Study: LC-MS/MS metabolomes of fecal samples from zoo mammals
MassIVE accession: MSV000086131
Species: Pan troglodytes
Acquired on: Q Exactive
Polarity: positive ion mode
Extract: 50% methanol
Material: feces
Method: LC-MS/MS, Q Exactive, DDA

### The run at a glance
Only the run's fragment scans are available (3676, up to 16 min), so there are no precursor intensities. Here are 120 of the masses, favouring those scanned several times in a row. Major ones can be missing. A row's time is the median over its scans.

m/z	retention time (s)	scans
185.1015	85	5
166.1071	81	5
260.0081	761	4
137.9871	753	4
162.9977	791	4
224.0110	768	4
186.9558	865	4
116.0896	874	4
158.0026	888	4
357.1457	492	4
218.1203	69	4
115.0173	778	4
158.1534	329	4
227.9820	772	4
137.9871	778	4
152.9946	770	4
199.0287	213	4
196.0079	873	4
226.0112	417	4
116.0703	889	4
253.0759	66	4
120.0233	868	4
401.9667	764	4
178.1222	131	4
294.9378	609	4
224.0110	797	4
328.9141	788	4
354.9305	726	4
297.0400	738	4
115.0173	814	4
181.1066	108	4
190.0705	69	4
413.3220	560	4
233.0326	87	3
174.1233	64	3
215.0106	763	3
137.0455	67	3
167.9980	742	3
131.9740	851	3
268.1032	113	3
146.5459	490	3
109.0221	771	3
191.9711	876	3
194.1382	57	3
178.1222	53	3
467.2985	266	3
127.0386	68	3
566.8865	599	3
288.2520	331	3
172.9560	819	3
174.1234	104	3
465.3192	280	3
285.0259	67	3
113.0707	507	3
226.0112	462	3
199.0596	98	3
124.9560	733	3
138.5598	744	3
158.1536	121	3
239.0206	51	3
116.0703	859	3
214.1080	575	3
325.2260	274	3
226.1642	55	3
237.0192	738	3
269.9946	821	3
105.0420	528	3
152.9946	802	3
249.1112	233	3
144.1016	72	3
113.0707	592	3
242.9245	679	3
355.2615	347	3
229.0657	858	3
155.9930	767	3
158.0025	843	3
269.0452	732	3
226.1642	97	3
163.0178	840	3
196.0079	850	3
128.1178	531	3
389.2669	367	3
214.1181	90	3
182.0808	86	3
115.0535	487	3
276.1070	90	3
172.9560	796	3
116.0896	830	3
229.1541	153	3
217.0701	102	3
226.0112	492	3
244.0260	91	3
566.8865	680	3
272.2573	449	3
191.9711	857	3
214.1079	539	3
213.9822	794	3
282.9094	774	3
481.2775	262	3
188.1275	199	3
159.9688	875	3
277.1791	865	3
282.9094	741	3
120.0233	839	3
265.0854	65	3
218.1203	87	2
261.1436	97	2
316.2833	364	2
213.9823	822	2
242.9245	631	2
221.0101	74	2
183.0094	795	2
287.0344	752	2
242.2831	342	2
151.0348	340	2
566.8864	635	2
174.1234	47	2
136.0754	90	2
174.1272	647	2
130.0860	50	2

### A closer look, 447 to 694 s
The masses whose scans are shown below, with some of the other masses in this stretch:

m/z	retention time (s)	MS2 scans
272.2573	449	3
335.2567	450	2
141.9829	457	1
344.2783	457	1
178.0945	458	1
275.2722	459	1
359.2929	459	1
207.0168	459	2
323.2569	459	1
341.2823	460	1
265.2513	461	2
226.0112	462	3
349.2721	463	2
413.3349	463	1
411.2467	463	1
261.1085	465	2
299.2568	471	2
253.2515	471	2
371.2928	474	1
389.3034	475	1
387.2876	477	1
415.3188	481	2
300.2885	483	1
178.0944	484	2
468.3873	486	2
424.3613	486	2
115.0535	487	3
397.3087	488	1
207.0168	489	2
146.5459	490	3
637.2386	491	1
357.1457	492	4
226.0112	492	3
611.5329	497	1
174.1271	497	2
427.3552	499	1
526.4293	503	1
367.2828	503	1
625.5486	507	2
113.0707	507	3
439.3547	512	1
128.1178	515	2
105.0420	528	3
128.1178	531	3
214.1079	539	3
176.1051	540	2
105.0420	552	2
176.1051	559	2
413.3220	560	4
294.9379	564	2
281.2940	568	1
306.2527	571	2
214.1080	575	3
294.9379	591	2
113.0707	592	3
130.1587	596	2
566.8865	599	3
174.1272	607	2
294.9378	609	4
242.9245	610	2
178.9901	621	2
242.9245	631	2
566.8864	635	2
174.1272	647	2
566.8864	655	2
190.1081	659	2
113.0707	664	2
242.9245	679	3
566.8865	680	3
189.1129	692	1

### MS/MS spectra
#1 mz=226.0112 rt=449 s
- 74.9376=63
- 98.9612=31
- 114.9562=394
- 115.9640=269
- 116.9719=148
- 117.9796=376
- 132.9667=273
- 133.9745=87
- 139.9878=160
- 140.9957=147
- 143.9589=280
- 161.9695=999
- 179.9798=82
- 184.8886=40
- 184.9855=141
Reads as inorganic or metal-containing ion.

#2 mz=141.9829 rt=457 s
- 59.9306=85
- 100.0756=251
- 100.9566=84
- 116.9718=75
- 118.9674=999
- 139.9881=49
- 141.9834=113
Reads as inorganic or metal-containing ion.

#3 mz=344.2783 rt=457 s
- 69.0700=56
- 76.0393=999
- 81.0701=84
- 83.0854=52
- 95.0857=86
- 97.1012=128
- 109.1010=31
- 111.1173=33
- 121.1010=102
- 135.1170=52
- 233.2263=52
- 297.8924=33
Ion formula C19H38NO4+; adduct and structure open.
Peak formulas, by exact mass:
  69.0700 = C5H9+
  76.0393 = C2H6NO2+
  81.0701 = C6H9+
  83.0854 = C6H11+
  95.0857 = C7H11+
  97.1012 = C7H13+
  121.1010 = C9H13+
  135.1170 = C10H15+
  233.2263 = C17H29+

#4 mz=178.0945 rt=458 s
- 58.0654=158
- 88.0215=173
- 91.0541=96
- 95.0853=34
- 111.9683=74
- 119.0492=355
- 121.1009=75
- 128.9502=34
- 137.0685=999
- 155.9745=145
Low-mass fragments fit 58.0654 C3H8N+.

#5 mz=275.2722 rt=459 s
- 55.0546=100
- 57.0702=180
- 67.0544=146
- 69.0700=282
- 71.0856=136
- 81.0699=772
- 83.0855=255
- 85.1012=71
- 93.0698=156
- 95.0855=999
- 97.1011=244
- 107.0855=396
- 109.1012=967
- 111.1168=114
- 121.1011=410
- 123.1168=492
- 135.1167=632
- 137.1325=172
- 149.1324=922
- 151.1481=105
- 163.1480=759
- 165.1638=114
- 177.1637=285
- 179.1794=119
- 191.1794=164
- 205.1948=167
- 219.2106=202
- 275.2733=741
Ion formula C20H35+; adduct and structure open.
Peak formulas, by exact mass:
  55.0546 = C4H7+
  57.0702 = C4H9+
  67.0544 = C5H7+
  69.0700 = C5H9+
  71.0856 = C5H11+
  81.0699 = C6H9+ (C14H26 lost)
  83.0855 = C6H11+ (C14H24 lost)
  85.1012 = C6H13+ (C14H22 lost)
  93.0698 = C7H9+ (C13H26 lost)
  95.0855 = C7H11+ (C13H24 lost)
  97.1011 = C7H13+ (C13H22 lost)
  107.0855 = C8H11+ (C12H24 lost)
  109.1012 = C8H13+ (C12H22 lost)
  111.1168 = C8H15+ (C12H20 lost)
  121.1011 = C9H13+ (C11H22 lost)
  123.1168 = C9H15+ (C11H20 lost)
  135.1167 = C10H15+ (C10H20 lost)
  137.1325 = C10H17+ (C10H18 lost)
  149.1324 = C11H17+ (C9H18 lost)
  151.1481 = C11H19+ (C9H16 lost)
  163.1480 = C12H19+ (C8H16 lost)
  165.1638 = C12H21+ (C8H14 lost)
  177.1637 = C13H21+ (C7H14 lost)
  179.1794 = C13H23+ (C7H12 lost)
  191.1794 = C14H23+ (C6H12 lost)
  205.1948 = C15H25+ (C5H10 lost)
  219.2106 = C16H27+ (C4H8 lost)
  275.2733 = C20H35+ (precursor)

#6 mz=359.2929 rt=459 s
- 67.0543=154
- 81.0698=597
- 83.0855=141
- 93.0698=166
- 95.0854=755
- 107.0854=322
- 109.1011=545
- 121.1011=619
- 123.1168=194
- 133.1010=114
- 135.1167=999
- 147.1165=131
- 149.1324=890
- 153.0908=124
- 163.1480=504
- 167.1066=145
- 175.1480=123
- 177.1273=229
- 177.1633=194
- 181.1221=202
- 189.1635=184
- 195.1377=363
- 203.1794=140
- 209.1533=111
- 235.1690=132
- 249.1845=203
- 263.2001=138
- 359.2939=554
Putatively Lithocholic acid (C24H40O3, [M+H-H2O]+): CC(CCC(=O)O)C1CCC2C3CCC4CC(O)CCC4(C)C3CCC12C.
Peak formulas, by exact mass:
  67.0543 = C5H7+
  81.0698 = C6H9+
  83.0855 = C6H11+
  93.0698 = C7H9+
  95.0854 = C7H11+
  107.0854 = C8H11+
  109.1011 = C8H13+
  121.1011 = C9H13+
  123.1168 = C9H15+
  133.1010 = C10H13+
  135.1167 = C10H15+
  147.1165 = C11H15+
  149.1324 = C11H17+
  153.0908 = C9H13O2+
  163.1480 = C12H19+ (C12H20O2 lost)
  167.1066 = C10H15O2+ (C14H24 lost)
  175.1480 = C13H19+ (C11H20O2 lost)
  177.1273 = C12H17O+ (C12H22O lost)
  177.1633 = C13H21+ (C11H18O2 lost)
  181.1221 = C11H17O2+ (C13H22 lost)
  189.1635 = C14H21+ (C10H18O2 lost)
  195.1377 = C12H19O2+ (C12H20 lost)
  203.1794 = C15H23+ (C9H16O2 lost)
  209.1533 = C13H21O2+ (C11H18 lost)
  235.1690 = C15H23O2+ (C9H16 lost)
  249.1845 = C16H25O2+ (C8H14 lost)
  263.2001 = C17H27O2+ (C7H12 lost)
  359.2939 = C24H39O2+ (precursor)

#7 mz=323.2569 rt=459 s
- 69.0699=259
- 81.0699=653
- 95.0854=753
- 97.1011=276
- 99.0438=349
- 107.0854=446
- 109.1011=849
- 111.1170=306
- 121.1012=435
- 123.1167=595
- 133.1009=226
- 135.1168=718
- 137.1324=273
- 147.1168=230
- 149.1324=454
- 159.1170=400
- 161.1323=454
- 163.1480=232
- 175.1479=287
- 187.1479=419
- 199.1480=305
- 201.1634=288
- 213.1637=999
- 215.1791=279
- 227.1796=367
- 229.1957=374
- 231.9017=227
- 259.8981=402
Ion formula C20H35O3+; adduct and structure open. A better scan would help confirm this.
Peak formulas, by exact mass:
  69.0699 = C5H9+
  81.0699 = C6H9+
  95.0854 = C7H11+
  97.1011 = C7H13+
  99.0438 = C5H7O2+
  107.0854 = C8H11+
  109.1011 = C8H13+
  111.1170 = C8H15+
  121.1012 = C9H13+
  123.1167 = C9H15+
  133.1009 = C10H13+ (C10H22O3 lost)
  135.1168 = C10H15+ (C10H20O3 lost)
  137.1324 = C10H17+ (C10H18O3 lost)
  147.1168 = C11H15+ (C9H20O3 lost)
  149.1324 = C11H17+ (C9H18O3 lost)
  159.1170 = C12H15+
  161.1323 = C12H17+ (C8H18O3 lost)
  163.1480 = C12H19+ (C8H16O3 lost)
  175.1479 = C13H19+ (C7H16O3 lost)
  227.1796 = C17H23+
  229.1957 = C17H25+

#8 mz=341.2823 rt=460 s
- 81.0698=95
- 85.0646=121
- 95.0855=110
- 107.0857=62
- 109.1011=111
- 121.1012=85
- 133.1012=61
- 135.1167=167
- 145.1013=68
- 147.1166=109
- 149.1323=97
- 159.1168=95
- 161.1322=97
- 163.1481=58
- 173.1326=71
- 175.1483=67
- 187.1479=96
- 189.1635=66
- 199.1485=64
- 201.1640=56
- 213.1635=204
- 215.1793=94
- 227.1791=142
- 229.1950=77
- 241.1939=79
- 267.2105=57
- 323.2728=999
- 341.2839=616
Appears at about the same time as scan 6, and together they fit one molecule, C24H40O3, as [M+H-H2O]+ there and [M+H-2H2O]+ here. The ion is then C24H37O+.
Peak formulas, by exact mass:
  81.0698 = C6H9+
  85.0646 = C5H9O+
  95.0855 = C7H11+
  107.0857 = C8H11+
  109.1011 = C8H13+
  121.1012 = C9H13+
  133.1012 = C10H13+
  135.1167 = C10H15+
  145.1013 = C11H13+ (C13H24O lost)
  147.1166 = C11H15+ (C13H22O lost)
  149.1323 = C11H17+ (C13H20O lost)
  159.1168 = C12H15+ (C12H22O lost)
  161.1322 = C12H17+ (C12H20O lost)
  163.1481 = C12H19+ (C12H18O lost)
  173.1326 = C13H17+ (C11H20O lost)
  175.1483 = C13H19+ (C11H18O lost)
  187.1479 = C14H19+ (C10H18O lost)
  189.1635 = C14H21+ (C10H16O lost)
  199.1485 = C15H19+ (C9H18O lost)
  201.1640 = C15H21+ (C9H16O lost)
  213.1635 = C16H21+ (C8H16O lost)
  215.1793 = C16H23+ (C8H14O lost)
  227.1791 = C17H23+ (C7H14O lost)
  229.1950 = C17H25+ (C7H12O lost)
  267.2105 = C20H27+ (C4H10O lost)
  323.2728 = C24H35+ (H2O lost)
  341.2839 = C24H37O+ (precursor)
Structure candidates, most likely first:
  4% CC(CCC=O)C1CCC2C3CCC4CC(O)CCC4(C)C3=CCC12C as [M+H-H2O]+
  3% CC(=O)CCCC1CCC2C3CC=C4CC(O)CCC4(C)C3CCC12C as [M+H-H2O]+
  3% Lithocholic acid, CC(CCC(=O)O)C1CCC2C3CCC4CC(O)CCC4(C)C3CCC12C as [M+H-2H2O]+
  90% none of these

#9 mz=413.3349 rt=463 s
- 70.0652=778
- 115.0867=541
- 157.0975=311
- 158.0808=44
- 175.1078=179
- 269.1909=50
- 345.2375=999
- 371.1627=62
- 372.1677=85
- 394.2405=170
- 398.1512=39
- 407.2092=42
Ion C23H45N2O4+, likely [M+H]+ of C23H44N2O4; structure open.
Peak formulas, by exact mass:
  70.0652 = C4H8N+
  115.0867 = C5H11N2O+
  157.0975 = C7H13N2O2+
  158.0808 = C7H12NO3+
  175.1078 = C7H15N2O3+

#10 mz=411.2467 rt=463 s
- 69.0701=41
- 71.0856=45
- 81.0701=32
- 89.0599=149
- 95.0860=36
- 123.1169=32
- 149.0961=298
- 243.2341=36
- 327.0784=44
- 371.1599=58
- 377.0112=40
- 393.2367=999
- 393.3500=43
Formula only (level 4): C21H34N2O6, [M+H]+.
Peak formulas, by exact mass:
  69.0701 = C5H9+
  71.0856 = C5H11+
  149.0961 = C10H13O+
  393.2367 = C21H33N2O5+ (H2O lost)

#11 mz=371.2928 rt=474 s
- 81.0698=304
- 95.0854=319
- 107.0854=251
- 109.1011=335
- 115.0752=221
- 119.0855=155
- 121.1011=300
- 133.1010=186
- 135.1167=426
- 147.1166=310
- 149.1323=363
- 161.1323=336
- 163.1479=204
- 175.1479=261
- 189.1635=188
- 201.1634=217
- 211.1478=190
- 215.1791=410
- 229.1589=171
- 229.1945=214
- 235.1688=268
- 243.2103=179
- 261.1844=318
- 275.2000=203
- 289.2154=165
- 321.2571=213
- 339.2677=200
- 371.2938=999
Ion formula C25H39O2+; adduct and structure open.
Peak formulas, by exact mass:
  81.0698 = C6H9+
  95.0854 = C7H11+
  107.0854 = C8H11+
  109.1011 = C8H13+
  115.0752 = C6H11O2+
  119.0855 = C9H11+
  121.1011 = C9H13+
  133.1010 = C10H13+
  135.1167 = C10H15+
  147.1166 = C11H15+
  149.1323 = C11H17+
  161.1323 = C12H17+
  163.1479 = C12H19+
  175.1479 = C13H19+ (C12H20O2 lost)
  189.1635 = C14H21+ (C11H18O2 lost)
  201.1634 = C15H21+ (C10H18O2 lost)
  211.1478 = C16H19+ (C9H20O2 lost)
  215.1791 = C16H23+ (C9H16O2 lost)
  229.1589 = C16H21O+ (C9H18O lost)
  229.1945 = C17H25+ (C8H14O2 lost)
  235.1688 = C15H23O2+ (C10H16 lost)
  243.2103 = C18H27+ (C7H12O2 lost)
  261.1844 = C17H25O2+ (C8H14 lost)
  275.2000 = C18H27O2+ (C7H12 lost)
  289.2154 = C19H29O2+ (C6H10 lost)
  321.2571 = C24H33+
  339.2677 = C24H35O+ (CH4O lost)
  371.2938 = C25H39O2+ (precursor)

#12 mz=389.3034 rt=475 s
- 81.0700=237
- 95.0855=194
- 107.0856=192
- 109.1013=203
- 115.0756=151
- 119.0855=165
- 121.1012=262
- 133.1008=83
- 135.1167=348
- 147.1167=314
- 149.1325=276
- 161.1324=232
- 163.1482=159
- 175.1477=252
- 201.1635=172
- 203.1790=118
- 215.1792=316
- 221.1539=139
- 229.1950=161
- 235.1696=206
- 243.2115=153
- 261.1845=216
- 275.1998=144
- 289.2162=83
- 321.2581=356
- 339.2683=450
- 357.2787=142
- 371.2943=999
Ion formula C25H41O3+; adduct and structure open.
Peak formulas, by exact mass:
  81.0700 = C6H9+
  95.0855 = C7H11+
  107.0856 = C8H11+
  109.1013 = C8H13+
  115.0756 = C6H11O2+
  119.0855 = C9H11+
  121.1012 = C9H13+
  133.1008 = C10H13+
  135.1167 = C10H15+
  147.1167 = C11H15+
  149.1325 = C11H17+
  161.1324 = C12H17+
  163.1482 = C12H19+
  175.1477 = C13H19+
  201.1635 = C15H21+ (C10H20O3 lost)
  203.1790 = C15H23+ (C10H18O3 lost)
  215.1792 = C16H23+ (C9H18O3 lost)
  221.1539 = C14H21O2+ (C11H20O lost)
  229.1950 = C17H25+ (C8H16O3 lost)
  235.1696 = C15H23O2+ (C10H18O lost)
  243.2115 = C18H27+ (C7H14O3 lost)
  261.1845 = C17H25O2+ (C8H16O lost)
  275.1998 = C18H27O2+ (C7H14O lost)
  289.2162 = C19H29O2+ (C6H12O lost)
  321.2581 = C24H33+
  339.2683 = C24H35O+
  357.2787 = C24H37O2+ (CH4O lost)
  371.2943 = C25H39O2+ (H2O lost)
Structure candidates for C25H42O4 [M+H-H2O]+, most likely first:
  23% Methyl Deoxycholate, COC(=O)CCC(C)C1CCC2C3CCC4CC(O)CCC4(C)C3CC(O)C12C
  3% COC1CCC2(C)C(CCC3C2CC(O)C2(C)C(C(C)CCC(=O)O)CCC32)C1
  74% none of these

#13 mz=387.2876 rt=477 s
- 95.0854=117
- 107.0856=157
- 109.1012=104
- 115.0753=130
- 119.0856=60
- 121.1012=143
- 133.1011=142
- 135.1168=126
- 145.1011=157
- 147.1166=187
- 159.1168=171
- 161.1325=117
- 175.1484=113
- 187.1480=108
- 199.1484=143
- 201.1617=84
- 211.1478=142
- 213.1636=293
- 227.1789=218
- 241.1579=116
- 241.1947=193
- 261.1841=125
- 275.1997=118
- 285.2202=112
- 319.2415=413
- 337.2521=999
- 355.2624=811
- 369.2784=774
Ion formula C25H39O3+; adduct and structure open. Likely class: Steroids and steroid derivatives.
Peak formulas, by exact mass:
  95.0854 = C7H11+
  107.0856 = C8H11+
  109.1012 = C8H13+
  115.0753 = C6H11O2+
  119.0856 = C9H11+
  121.1012 = C9H13+
  133.1011 = C10H13+
  135.1168 = C10H15+
  145.1011 = C11H13+
  147.1166 = C11H15+
  159.1168 = C12H15+
  161.1325 = C12H17+
  175.1484 = C13H19+
  187.1480 = C14H19+
  199.1484 = C15H19+ (C10H20O3 lost)
  211.1478 = C16H19+ (C9H20O3 lost)
  213.1636 = C16H21+ (C9H18O3 lost)
  227.1789 = C17H23+ (C8H16O3 lost)
  241.1579 = C17H21O+ (C8H18O2 lost)
  241.1947 = C18H25+ (C7H14O3 lost)
  261.1841 = C17H25O2+ (C8H14O lost)
  275.1997 = C18H27O2+ (C7H12O lost)
  285.2202 = C20H29O+ (C5H10O2 lost)
  319.2415 = C24H31+
  337.2521 = C24H33O+
  355.2624 = C24H35O2+ (CH4O lost)
  369.2784 = C25H37O2+ (H2O lost)

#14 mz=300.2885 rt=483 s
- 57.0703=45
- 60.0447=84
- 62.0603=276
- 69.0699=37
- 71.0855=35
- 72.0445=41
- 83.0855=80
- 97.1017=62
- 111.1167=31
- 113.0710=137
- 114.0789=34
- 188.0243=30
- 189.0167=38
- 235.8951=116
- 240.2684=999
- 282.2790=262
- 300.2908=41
Ion C18H38NO2+, likely [M+H]+ of C18H37NO2; structure open.
Peak formulas, by exact mass:
  57.0703 = C4H9+
  60.0447 = C2H6NO+
  62.0603 = C2H8NO+
  72.0445 = C3H6NO+
  83.0855 = C6H11+
  97.1017 = C7H13+
  240.2684 = C16H34N+ (C2H4O2 lost)
  282.2790 = C18H36NO+ (H2O lost)
  300.2908 = C18H38NO2+ (precursor)

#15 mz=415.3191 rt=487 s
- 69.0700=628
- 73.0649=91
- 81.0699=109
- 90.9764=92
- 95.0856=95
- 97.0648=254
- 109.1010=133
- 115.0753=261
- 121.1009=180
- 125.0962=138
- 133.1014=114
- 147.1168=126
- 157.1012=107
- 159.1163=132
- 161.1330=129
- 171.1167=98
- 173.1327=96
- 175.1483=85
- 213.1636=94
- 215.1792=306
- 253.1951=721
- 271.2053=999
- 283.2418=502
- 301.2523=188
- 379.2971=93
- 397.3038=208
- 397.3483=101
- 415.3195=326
Ion formula C27H43O3+; adduct and structure open.
Peak formulas, by exact mass:
  69.0700 = C5H9+
  73.0649 = C4H9O+
  81.0699 = C6H9+
  95.0856 = C7H11+
  97.0648 = C6H9O+
  109.1010 = C8H13+
  115.0753 = C6H11O2+
  121.1009 = C9H13+
  125.0962 = C8H13O+
  133.1014 = C10H13+
  147.1168 = C11H15+
  157.1012 = C12H13+
  159.1163 = C12H15+
  161.1330 = C12H17+
  171.1167 = C13H15+
  173.1327 = C13H17+
  175.1483 = C13H19+
  213.1636 = C16H21+
  215.1792 = C16H23+
  253.1951 = C19H25+ (C8H18O3 lost)
  271.2053 = C19H27O+ (C8H16O2 lost)
  283.2418 = C21H31+ (C6H12O3 lost)
  301.2523 = C21H33O+ (C6H10O2 lost)
  415.3195 = C27H43O3+ (precursor)
Structure candidates for C27H42O3 [M+H]+, most likely first:
  22% Smilagenone, CC1CCC2(OC1)OC1CC3C4CCC5CC(=O)CCC5(C)C4CCC3(C)C1C2C
  4% CC1CCC2(OC1)OC1C(=O)C3C4CCC5CCCCC5(C)C4CCC3(C)C1C2C
  74% none of these

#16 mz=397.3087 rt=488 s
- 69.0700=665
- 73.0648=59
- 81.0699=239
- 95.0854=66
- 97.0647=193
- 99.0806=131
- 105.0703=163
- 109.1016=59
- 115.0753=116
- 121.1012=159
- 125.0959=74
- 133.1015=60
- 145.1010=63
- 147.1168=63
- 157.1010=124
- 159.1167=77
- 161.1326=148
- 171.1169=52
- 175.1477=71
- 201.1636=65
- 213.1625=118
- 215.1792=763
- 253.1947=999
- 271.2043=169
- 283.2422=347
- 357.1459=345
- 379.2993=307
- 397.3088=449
Ion formula C27H41O2+; adduct and structure open.
Peak formulas, by exact mass:
  69.0700 = C5H9+
  73.0648 = C4H9O+
  81.0699 = C6H9+
  95.0854 = C7H11+
  97.0647 = C6H9O+
  99.0806 = C6H11O+
  105.0703 = C8H9+
  109.1016 = C8H13+
  115.0753 = C6H11O2+
  121.1012 = C9H13+
  125.0959 = C8H13O+
  133.1015 = C10H13+
  145.1010 = C11H13+
  147.1168 = C11H15+
  157.1010 = C12H13+
  159.1167 = C12H15+
  161.1326 = C12H17+
  171.1169 = C13H15+
  175.1477 = C13H19+
  201.1636 = C15H21+ (C12H20O2 lost)
  215.1792 = C16H23+ (C11H18O2 lost)
  253.1947 = C19H25+ (C8H16O2 lost)
  283.2422 = C21H31+ (C6H10O2 lost)
  379.2993 = C27H39O+ (H2O lost)
  397.3088 = C27H41O2+ (precursor)

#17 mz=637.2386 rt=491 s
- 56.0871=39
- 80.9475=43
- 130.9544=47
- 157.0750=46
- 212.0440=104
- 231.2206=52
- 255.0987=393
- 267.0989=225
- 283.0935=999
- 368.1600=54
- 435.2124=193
Tentative formulas, best first: C36H38NaO9+, score 0.52. The first would be C36H38O9 as [M+Na]+. Under C36H38NaO9+: fragment formulas: 435.2124 C25H32NaO5+, 283.0935 C15H16NaO4+, 267.0989 C15H16NaO3+, 255.0987 C14H16NaO3+.

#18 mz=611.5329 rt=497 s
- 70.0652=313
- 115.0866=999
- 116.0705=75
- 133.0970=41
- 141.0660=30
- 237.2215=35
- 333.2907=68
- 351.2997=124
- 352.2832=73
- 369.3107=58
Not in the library, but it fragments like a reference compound (CCCCCCCCCCCCCCC(=O)OC(CCCCCCC)CCCCCCC(=O)NC(CCCN)C(=O)O) offset by +14.0157 = +CH2. Formula C36H70N2O5, [M+H]+. Most simply one more CH2 (methylated form or homolog), position undetermined. The scaffold is a hypothesis.
Peak formulas, by exact mass:
  70.0652 = C4H8N+
  115.0866 = C5H11N2O+
  116.0705 = C5H10NO2+
  133.0970 = C5H13N2O2+
  141.0660 = C6H9N2O2+
  237.2215 = C16H29O+
  333.2907 = C21H37N2O+
  351.2997 = C21H39N2O2+
  352.2832 = C21H38NO3+
  369.3107 = C21H41N2O3+

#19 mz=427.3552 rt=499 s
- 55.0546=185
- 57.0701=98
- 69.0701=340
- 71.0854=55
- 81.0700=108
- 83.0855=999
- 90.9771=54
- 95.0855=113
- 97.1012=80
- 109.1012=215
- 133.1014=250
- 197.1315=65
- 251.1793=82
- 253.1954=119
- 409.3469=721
Ion formula C29H47O2+; adduct and structure open. Likely class: Steroids and steroid derivatives.
Peak formulas, by exact mass:
  55.0546 = C4H7+
  57.0701 = C4H9+
  69.0701 = C5H9+
  71.0854 = C5H11+
  81.0700 = C6H9+
  83.0855 = C6H11+
  95.0855 = C7H11+
  97.1012 = C7H13+
  109.1012 = C8H13+
  133.1014 = C10H13+
  197.1315 = C15H17+
  253.1954 = C19H25+ (C10H22O2 lost)
  409.3469 = C29H45O+ (H2O lost)

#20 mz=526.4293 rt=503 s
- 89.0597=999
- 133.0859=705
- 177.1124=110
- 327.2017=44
Ion C27H60NO8+, likely [M+NH4]+ of C27H56O8; structure open.
Peak formulas, by exact mass:
  327.2017 = C14H31O8+ (C13H29N lost)
Structure candidates for C27H56O8 [M+NH4]+, most likely first:
  19% CCCCCCCCCCCCCOCCOCCOCCOCCOCCOCCOCCO
  10% CCCCCCCCCCCC(C)OCCOCCOCCOCCOCCOCCOCCO (in silico)
  71% none of these

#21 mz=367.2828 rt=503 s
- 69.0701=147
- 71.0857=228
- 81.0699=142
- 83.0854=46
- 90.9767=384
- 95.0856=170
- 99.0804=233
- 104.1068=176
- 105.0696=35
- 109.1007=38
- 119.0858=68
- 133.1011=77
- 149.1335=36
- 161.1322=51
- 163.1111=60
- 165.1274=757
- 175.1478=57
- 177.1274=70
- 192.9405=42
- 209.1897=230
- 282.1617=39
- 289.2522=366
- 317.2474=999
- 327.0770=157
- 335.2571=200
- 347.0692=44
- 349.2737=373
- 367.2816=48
Ion C22H39O4+, likely [M+H]+ of C22H38O4; structure open.
Peak formulas, by exact mass:
  69.0701 = C5H9+
  71.0857 = C5H11+
  81.0699 = C6H9+
  83.0854 = C6H11+
  95.0856 = C7H11+
  99.0804 = C6H11O+
  119.0858 = C9H11+
  133.1011 = C10H13+
  161.1322 = C12H17+
  163.1111 = C11H15O+
  165.1274 = C11H17O+
  175.1478 = C13H19+ (C9H20O4 lost)
  177.1274 = C12H17O+ (C10H22O3 lost)
  209.1897 = C14H25O+ (C8H14O3 lost)
  289.2522 = C20H33O+ (C2H6O3 lost)
  317.2474 = C21H33O2+
  335.2571 = C21H35O3+ (CH4O lost)
  349.2737 = C22H37O3+ (H2O lost)
  367.2816 = C22H39O4+ (precursor)

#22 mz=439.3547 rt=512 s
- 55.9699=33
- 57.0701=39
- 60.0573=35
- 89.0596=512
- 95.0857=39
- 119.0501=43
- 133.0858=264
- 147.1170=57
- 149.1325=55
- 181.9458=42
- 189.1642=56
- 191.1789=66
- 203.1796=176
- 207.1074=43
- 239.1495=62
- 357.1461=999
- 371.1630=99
Ion formula C30H47O2+; adduct and structure open. A better scan would help confirm this. Much of the strong signal is not assigned to this ion.

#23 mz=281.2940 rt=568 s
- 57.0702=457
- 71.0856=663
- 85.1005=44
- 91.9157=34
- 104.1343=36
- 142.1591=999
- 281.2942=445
Ion C18H37N2+, likely [M+H]+ of C18H36N2; structure open.
Peak formulas, by exact mass:
  57.0702 = C4H9+
  71.0856 = C5H11+
  85.1005 = C6H13+ (C12H24N2 lost)
  142.1591 = C9H20N+ (C9H17N lost)
  281.2942 = C18H37N2+ (precursor)

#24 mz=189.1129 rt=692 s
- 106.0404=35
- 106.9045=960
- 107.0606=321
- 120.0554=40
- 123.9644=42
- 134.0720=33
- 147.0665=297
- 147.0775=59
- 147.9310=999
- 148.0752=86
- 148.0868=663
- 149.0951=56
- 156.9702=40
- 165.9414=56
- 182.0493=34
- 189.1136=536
Tentative composition C10H13N4+. A better scan would help confirm this.

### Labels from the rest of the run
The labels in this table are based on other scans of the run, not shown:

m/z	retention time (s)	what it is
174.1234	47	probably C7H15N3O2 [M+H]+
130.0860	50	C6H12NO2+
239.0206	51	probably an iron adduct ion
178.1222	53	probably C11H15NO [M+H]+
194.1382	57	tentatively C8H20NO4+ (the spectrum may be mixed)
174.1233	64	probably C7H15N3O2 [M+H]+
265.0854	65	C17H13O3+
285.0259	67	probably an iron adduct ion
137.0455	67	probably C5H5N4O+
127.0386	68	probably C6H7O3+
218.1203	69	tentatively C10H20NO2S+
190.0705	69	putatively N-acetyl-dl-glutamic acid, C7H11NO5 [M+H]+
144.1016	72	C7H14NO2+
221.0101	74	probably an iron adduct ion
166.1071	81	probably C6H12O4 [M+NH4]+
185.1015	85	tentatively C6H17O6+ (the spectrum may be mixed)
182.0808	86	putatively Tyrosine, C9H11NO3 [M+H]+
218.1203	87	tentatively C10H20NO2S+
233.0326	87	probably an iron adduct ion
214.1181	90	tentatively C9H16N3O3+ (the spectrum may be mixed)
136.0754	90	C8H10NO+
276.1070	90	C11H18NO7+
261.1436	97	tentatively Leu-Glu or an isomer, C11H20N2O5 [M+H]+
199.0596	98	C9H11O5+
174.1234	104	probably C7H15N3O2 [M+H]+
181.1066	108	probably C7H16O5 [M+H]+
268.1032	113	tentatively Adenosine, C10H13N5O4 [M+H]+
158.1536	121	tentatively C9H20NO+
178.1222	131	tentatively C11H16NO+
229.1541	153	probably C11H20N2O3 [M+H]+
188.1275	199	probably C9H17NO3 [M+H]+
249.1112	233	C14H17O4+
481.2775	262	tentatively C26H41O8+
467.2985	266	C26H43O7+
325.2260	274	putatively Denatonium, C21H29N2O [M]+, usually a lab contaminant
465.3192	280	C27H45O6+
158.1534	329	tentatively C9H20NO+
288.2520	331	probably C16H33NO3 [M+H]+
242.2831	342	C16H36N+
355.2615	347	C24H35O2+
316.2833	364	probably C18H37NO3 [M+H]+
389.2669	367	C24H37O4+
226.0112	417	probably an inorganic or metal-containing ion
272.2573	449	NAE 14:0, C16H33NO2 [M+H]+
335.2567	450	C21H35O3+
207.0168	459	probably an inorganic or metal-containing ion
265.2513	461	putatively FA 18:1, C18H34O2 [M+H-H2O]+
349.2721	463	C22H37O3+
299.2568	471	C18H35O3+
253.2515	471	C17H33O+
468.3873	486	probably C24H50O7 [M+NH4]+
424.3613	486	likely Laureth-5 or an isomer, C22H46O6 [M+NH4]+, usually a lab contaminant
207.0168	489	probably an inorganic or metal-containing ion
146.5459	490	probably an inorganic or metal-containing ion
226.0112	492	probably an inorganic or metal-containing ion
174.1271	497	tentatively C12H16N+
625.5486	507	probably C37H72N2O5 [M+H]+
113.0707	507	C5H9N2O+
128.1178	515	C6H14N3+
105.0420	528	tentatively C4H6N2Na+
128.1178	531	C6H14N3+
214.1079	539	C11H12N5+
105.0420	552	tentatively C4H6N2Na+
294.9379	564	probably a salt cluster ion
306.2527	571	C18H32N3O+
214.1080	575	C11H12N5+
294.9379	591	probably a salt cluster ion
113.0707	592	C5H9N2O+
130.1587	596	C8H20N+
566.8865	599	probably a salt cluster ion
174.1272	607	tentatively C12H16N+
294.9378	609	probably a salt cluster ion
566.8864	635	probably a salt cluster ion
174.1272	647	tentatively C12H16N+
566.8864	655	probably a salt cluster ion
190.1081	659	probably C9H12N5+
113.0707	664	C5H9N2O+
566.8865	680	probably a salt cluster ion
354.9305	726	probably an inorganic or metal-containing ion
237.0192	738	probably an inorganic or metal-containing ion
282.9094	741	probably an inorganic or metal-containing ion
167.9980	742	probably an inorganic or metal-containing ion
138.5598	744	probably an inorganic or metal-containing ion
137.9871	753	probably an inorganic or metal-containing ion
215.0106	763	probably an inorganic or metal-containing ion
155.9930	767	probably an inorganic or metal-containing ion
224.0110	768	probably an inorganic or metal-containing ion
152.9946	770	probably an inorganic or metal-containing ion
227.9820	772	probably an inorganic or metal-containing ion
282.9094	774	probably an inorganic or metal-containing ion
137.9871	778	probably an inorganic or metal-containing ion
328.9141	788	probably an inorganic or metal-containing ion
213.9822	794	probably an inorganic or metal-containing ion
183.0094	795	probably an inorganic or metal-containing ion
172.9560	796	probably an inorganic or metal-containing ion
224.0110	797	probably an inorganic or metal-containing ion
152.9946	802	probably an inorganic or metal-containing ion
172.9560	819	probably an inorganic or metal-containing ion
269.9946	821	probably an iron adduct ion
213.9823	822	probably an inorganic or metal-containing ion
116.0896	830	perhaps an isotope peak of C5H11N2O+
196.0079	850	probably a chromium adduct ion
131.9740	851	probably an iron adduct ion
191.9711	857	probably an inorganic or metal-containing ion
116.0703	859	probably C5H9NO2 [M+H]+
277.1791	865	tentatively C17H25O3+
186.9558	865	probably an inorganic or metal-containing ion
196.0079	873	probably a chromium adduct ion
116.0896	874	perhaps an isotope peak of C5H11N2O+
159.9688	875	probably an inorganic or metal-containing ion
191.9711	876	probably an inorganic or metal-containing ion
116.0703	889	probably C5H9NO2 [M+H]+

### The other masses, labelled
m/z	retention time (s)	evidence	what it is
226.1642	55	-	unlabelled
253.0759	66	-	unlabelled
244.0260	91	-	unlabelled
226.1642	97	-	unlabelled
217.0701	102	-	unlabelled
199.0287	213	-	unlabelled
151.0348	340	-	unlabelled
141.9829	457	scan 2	probably an inorganic or metal-containing ion
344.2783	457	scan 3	C19H38NO4+
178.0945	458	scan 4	unlabelled
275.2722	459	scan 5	C20H35+
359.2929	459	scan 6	putatively Lithocholic acid, C24H40O3 [M+H-H2O]+
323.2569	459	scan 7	probably C20H35O3+
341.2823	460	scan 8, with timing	probably [M+H-2H2O]+ of the molecule that gives 359.2929 (putatively Lithocholic acid)
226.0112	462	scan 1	probably an inorganic or metal-containing ion
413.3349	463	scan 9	probably C23H44N2O4 [M+H]+
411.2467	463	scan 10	probably C21H34N2O6 [M+H]+
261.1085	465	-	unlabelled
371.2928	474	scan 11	C25H39O2+
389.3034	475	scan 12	C25H41O3+
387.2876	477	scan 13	C25H39O3+
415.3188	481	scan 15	C27H43O3+
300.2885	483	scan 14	probably C18H37NO2 [M+H]+
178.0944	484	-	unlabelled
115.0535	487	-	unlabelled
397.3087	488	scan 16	C27H41O2+
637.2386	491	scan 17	unlabelled
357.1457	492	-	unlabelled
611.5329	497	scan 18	probably C36H70N2O5 [M+H]+
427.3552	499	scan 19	C29H47O2+
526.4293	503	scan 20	probably C27H56O8 [M+NH4]+, in a PEG-type series, so probably a contaminant
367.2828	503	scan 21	probably C22H38O4 [M+H]+
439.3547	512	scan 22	probably C30H47O2+ (the spectrum may be mixed)
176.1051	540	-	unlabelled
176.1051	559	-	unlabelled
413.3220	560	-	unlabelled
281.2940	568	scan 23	probably C18H36N2 [M+H]+
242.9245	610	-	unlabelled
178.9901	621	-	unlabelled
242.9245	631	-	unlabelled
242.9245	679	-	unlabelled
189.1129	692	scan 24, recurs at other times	tentatively C10H13N4+ (perhaps background, or a peak's tail)
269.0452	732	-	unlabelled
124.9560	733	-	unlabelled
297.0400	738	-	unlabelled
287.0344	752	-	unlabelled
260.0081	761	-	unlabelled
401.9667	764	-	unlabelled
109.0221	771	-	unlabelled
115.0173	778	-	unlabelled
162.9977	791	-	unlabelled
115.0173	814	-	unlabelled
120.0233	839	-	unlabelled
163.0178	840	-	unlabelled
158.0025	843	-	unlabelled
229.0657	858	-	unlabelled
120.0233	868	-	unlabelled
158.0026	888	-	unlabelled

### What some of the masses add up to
- At 459 s, 2 masses probably come from one molecule, putatively Lithocholic acid (C24H40O3): 359.2929 [M+H-H2O]+ and 341.2823 [M+H-2H2O]+.